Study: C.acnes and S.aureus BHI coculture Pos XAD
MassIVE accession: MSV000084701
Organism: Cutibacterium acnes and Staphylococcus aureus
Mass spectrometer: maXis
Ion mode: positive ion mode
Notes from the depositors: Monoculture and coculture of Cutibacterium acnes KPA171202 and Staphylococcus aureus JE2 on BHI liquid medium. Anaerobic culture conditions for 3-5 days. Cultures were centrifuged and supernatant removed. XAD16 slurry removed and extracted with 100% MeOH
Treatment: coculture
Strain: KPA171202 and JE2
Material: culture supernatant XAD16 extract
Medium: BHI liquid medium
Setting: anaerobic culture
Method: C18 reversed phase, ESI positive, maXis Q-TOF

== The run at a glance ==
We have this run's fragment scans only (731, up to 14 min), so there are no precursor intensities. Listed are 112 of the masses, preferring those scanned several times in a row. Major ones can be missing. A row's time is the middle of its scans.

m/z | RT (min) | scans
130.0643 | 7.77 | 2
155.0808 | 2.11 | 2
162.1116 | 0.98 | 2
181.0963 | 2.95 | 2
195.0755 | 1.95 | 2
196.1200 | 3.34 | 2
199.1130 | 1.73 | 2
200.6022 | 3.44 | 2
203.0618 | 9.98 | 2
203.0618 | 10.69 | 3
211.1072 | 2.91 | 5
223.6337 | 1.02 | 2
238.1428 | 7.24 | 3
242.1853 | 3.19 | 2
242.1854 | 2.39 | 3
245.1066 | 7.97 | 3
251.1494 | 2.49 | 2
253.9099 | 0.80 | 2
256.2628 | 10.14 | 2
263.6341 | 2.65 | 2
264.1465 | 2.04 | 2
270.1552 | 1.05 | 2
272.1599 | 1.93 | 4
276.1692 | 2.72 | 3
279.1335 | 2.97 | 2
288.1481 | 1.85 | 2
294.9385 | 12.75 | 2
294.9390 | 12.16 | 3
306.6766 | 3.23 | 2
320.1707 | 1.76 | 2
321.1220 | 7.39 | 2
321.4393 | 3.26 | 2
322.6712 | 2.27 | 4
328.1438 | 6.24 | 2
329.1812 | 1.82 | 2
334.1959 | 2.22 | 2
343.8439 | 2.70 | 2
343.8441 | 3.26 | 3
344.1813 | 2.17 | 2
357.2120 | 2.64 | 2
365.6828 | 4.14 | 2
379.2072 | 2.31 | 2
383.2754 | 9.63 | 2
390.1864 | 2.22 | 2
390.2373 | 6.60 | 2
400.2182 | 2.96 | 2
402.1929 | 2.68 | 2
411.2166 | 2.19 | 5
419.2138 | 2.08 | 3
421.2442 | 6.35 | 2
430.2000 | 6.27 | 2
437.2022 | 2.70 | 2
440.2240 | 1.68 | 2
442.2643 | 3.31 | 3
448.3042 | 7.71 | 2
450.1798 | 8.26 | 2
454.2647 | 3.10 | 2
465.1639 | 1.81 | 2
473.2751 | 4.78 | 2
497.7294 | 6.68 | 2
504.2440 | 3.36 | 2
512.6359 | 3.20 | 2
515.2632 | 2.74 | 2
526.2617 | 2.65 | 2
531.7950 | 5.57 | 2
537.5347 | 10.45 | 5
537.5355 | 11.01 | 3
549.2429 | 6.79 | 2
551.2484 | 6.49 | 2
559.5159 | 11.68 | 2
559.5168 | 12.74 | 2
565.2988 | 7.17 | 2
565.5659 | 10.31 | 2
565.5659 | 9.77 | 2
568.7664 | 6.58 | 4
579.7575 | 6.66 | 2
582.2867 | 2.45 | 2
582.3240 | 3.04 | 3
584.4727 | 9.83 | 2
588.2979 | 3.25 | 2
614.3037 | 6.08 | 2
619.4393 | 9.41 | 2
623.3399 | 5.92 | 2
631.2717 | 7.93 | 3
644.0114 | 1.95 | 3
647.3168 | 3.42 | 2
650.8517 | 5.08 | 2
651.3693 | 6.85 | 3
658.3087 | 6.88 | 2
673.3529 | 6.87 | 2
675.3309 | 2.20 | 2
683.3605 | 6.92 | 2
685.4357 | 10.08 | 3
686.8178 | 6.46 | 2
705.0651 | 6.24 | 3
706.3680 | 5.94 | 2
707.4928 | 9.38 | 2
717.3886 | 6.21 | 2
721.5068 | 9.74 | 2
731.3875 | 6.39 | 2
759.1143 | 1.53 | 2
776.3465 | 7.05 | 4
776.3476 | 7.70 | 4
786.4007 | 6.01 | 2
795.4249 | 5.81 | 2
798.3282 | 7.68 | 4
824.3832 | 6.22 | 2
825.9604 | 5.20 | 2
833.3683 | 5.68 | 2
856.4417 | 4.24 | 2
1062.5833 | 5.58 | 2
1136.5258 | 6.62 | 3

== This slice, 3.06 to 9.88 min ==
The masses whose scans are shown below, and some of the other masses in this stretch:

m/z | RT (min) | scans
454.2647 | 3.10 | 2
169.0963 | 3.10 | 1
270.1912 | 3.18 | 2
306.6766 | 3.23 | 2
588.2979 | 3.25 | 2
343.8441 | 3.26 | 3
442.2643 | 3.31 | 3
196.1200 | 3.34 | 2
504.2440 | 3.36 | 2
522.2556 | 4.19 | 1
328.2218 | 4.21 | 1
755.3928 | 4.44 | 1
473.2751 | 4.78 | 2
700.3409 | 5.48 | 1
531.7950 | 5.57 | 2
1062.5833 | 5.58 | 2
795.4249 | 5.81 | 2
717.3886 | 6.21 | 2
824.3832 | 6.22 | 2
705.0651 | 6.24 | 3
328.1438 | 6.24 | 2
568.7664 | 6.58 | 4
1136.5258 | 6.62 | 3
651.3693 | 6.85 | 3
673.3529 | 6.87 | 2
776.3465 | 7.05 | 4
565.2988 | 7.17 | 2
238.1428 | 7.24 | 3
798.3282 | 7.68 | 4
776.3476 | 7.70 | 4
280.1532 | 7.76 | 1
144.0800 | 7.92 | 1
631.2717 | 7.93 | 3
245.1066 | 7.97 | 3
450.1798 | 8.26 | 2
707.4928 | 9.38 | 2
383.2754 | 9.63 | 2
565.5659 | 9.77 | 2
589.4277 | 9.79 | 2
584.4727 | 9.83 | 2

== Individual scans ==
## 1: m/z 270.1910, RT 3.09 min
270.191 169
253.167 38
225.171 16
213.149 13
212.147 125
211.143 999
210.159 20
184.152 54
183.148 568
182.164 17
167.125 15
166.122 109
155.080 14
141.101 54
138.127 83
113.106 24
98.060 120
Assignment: Ion C12H24N5O2+, likely [M+H]+ of C12H23N5O2; structure open. Likely class: Carboxylic acids and derivatives.
Peak assignments:
- 98.060 C5H8NO+
- 138.127 C9H16N+
- 141.101 C7H13N2O+
- 166.122 C10H16NO+
- 183.148 C10H19N2O+
- 211.143 C11H19N2O2+
- 270.191 C12H24N5O2+ precursor
Ranked candidates for C12H23N5O2 [M+H]+:
- cyclo(L-Leu-Arg), CC(C)CC1NC(=O)C(CCCNC(=N)N)NC1=O: 0.44
- CCC(C)C1NC(=O)C(CCCNC(=N)N)NC1=O (in silico): 0.07
- not listed: 0.49

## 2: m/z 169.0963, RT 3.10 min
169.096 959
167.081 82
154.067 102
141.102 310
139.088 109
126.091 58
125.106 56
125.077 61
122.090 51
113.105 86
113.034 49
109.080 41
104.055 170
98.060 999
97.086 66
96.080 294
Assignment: Ion C8H13N2O2+, likely [M+H]+ of C8H12N2O2; structure open.
Peak assignments:
- 96.080 C6H10N+
- 98.060 C5H8NO+
- 113.034 C4H5N2O2+
- 125.106 C7H13N2+
- 126.091 C7H12NO+
- 141.102 C7H13N2O+
- 169.096 C8H13N2O2+ precursor
Ranked candidates for C8H12N2O2 [M+H]+:
- Cyclo(-Ala-Pro), CC1N=C(O)C2CCCN2C1=O: 0.49
- 3-methyl-6-propan-2-ylidenepiperazine-2,5-dione, CC(C)=C1NC(=O)C(C)NC1=O: 0.15
- not listed: 0.36

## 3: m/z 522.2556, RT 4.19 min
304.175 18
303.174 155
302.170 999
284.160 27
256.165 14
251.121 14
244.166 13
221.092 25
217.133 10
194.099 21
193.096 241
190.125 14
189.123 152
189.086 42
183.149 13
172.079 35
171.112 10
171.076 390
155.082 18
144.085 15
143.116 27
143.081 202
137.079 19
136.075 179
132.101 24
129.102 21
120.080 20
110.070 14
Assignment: Ion C24H36N5O8+, likely [M+H]+ of C24H35N5O8; structure open. Likely class: Carboxylic acids and derivatives.
Peak assignments:
- 136.075 C8H10NO+
- 143.081 C6H11N2O2+
- 171.076 C7H11N2O3+
- 189.086 C7H13N2O4+
- 189.123 C8H17N2O3+
- 193.096 C10H13N2O2+
- 302.170 C13H24N3O5+

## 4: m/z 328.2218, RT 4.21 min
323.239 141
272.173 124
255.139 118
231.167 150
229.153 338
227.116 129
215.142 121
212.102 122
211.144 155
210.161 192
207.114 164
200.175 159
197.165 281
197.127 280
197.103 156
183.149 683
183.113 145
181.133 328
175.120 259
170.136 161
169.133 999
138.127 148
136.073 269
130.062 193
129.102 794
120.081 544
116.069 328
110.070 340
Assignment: Ion C16H30N3O4+, likely [M+H]+ of C16H29N3O4; structure open.
Peak assignments:
- 116.069 C5H10NO2+
- 120.081 C8H10N+
- 129.102 C6H13N2O+
- 138.127 C9H16N+
- 169.133 C9H17N2O+
- 181.133 C10H17N2O+
- 183.113 C9H15N2O2+
- 183.149 C10H19N2O+
- 197.103 C10H15NO3+•
- 197.127 C10H17N2O2+
- 200.175 C10H22N3O+
- 211.144 C11H19N2O2+
- 212.102 C9H14N3O3+
- 215.142 C15H19O+
- 229.153 C11H21N2O3+

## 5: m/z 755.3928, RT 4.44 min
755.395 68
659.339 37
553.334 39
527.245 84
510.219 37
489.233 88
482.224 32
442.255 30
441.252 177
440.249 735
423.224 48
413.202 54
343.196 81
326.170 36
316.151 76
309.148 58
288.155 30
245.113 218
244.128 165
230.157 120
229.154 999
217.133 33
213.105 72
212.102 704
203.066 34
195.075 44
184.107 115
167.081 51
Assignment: Ion C33H55N8O12+, likely [M+H]+ of C33H54N8O12; structure open.
Peak assignments:
- 167.081 C8H11N2O2+
- 184.107 C8H14N3O2+
- 195.075 C9H11N2O3+
- 212.102 C9H14N3O3+
- 229.154 C11H21N2O3+
- 309.148 C20H21O3+
- 755.395 C33H55N8O12+ precursor

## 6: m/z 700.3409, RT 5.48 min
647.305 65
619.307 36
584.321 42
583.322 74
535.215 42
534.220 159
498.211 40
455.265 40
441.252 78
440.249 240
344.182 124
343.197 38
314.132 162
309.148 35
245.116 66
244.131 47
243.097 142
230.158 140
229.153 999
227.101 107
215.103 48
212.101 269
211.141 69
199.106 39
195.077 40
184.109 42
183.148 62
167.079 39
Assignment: Formula only (level 4): C38H43F2N7O4, [M+H]+.
Peak assignments:
- 183.148 C10H19N2O+
- 184.109 C5H15FN3O3+
- 212.101 C9H14N3O3+
- 227.101 C10H15N2O4+
- 229.153 C11H21N2O3+

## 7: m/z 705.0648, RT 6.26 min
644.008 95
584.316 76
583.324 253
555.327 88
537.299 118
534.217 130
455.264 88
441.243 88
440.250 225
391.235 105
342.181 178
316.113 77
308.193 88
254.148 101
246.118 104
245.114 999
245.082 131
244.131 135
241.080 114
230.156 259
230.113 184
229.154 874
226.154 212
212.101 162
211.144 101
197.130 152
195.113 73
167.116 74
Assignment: Level 4: C26H30BrF3N2O10 | [M+K]+.
Peak assignments:
- 229.154 C11H21N2O3+
- 644.008 C24H23BrF3KNO9+

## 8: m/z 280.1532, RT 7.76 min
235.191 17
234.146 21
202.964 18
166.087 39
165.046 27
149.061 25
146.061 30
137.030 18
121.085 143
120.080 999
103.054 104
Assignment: Ion formula C15H22NO4+; adduct and structure open. Likely class: Carboxylic acids and derivatives.
Peak assignments:
- 103.054 C8H7+
- 120.080 C8H10N+

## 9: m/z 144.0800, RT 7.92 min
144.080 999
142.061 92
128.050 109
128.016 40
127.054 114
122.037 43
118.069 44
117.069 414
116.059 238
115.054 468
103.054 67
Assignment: Ion formula C10H10N+; adduct and structure open.
Peak assignments:
- 103.054 C8H7+
- 115.054 C9H7+
- 117.069 C9H9+
- 127.054 C10H7+
- 128.050 C9H6N+
- 144.080 C10H10N+ precursor

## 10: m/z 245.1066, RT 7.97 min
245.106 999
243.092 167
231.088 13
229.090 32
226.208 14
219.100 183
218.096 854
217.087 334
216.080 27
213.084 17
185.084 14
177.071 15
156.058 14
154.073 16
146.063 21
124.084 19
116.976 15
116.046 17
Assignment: Ion C17H13N2+, likely [M+H]+ of C17H12N2; structure open.
Peak assignments:
- 217.087 C16H11N+•
- 218.096 C16H12N+
- 245.106 C17H13N2+ precursor

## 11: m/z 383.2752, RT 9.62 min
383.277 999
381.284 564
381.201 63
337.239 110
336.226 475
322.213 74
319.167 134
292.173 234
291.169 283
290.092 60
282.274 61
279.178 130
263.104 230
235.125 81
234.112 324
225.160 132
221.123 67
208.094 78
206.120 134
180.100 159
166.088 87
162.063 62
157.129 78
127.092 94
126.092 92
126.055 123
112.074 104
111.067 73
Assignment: Low-mass fragments fit 126.092 C7H12NO+, 126.055 C6H8NO2+.

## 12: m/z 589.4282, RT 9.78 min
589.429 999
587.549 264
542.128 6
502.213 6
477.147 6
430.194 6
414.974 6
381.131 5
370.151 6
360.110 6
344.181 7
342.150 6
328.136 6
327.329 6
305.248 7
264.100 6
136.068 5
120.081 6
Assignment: Ion formula probably C30H62NaO9+. Another ion of the same compound would help confirm this.

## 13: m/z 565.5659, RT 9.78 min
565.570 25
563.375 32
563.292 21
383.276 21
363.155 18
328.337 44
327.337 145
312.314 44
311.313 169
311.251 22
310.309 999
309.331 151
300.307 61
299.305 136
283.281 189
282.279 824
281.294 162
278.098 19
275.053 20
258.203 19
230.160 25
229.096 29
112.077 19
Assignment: [M+H]+ of C36H72N2O2; probably N-[2-(hexadecanoylamino)ethyl]octadecanamide, CCCCCCCCCCCCCCCCCC(=O)NCCNC(=O)CCCCCCCCCCCCCCC or a near isomer. Likely class: Fatty Acyls.
Peak assignments:
- 281.294 C18H37N2+
- 282.279 C18H36NO+
- 299.305 C18H39N2O+
- 310.309 C20H40NO+
- 327.337 C20H43N2O+
- 565.570 C36H73N2O2+ precursor

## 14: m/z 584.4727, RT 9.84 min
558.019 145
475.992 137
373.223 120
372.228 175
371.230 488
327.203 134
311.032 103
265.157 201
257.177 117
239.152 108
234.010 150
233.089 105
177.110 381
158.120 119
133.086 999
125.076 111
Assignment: [M+NH4]+ of C30H62O9; probably CCCCCCCCCCCCCCOCCOCCOCCOCCOCCOCCOCCOCCO or a near isomer.

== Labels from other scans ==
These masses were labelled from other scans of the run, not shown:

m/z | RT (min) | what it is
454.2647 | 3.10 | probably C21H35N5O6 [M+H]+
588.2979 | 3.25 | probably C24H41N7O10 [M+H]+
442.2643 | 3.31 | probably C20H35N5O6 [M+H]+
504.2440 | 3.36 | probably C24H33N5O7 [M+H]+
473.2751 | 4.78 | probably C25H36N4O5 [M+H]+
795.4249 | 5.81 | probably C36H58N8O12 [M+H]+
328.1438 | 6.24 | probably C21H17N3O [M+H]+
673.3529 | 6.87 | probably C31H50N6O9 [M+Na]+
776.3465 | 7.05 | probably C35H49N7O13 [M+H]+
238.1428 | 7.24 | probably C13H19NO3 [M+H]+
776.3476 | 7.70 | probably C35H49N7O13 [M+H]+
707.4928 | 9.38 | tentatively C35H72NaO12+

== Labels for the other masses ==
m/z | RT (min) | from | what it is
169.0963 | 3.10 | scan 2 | probably C8H12N2O2 [M+H]+
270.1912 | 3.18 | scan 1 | probably C12H23N5O2 [M+H]+
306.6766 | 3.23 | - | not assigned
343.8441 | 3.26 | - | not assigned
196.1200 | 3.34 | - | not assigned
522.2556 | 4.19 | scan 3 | probably C24H35N5O8 [M+H]+
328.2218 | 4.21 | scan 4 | probably C16H29N3O4 [M+H]+
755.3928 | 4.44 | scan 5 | probably C33H54N8O12 [M+H]+
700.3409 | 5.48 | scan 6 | probably C38H43F2N7O4 [M+H]+
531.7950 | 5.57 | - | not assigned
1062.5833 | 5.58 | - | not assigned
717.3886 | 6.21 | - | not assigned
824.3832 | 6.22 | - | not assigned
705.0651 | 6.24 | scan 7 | probably C26H30BrF3N2O10 [M+K]+
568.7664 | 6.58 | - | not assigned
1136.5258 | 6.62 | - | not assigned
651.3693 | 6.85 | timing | probably [M+H]+ of the molecule that gives 673.3529 (C31H50N6O9)
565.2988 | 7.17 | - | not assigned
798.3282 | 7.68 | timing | probably [M+Na]+ of the molecule that gives 776.3476 (C35H49N7O13)
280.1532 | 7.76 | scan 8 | C15H22NO4+
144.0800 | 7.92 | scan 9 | C10H10N+
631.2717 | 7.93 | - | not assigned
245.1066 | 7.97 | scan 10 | probably C17H12N2 [M+H]+
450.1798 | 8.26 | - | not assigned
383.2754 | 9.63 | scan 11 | not assigned
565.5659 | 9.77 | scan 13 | likely N-[2-(hexadecanoylamino)ethyl]octadecanamide or an isomer, C36H72N2O2 [M+H]+, usually a lab contaminant
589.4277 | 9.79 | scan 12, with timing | probably [M+Na]+ of the molecule that gives 584.4727 (likely CCCCCCCCCCCCCCOCCOCCOCCOCCOCCOCCOCCOCCO or an isomer), usually a lab contaminant
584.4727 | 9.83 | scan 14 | likely CCCCCCCCCCCCCCOCCOCCOCCOCCOCCOCCOCCOCCO or an isomer, C30H62O9 [M+NH4]+, usually a lab contaminant

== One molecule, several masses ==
- At 6.87 min, 2 masses probably come from one molecule, C31H50N6O9: 673.3529 [M+Na]+ and 651.3693 [M+H]+.
- At 7.70 min, 2 masses probably come from one molecule, C35H49N7O13: 776.3476 [M+H]+ and 798.3282 [M+Na]+.
- At 9.83 min, 2 masses probably come from one molecule, likely CCCCCCCCCCCCCCOCCOCCOCCOCCOCCOCCOCCOCCO or an isomer (C30H62O9), usually a lab contaminant: 584.4727 [M+NH4]+ and 589.4277 [M+Na]+.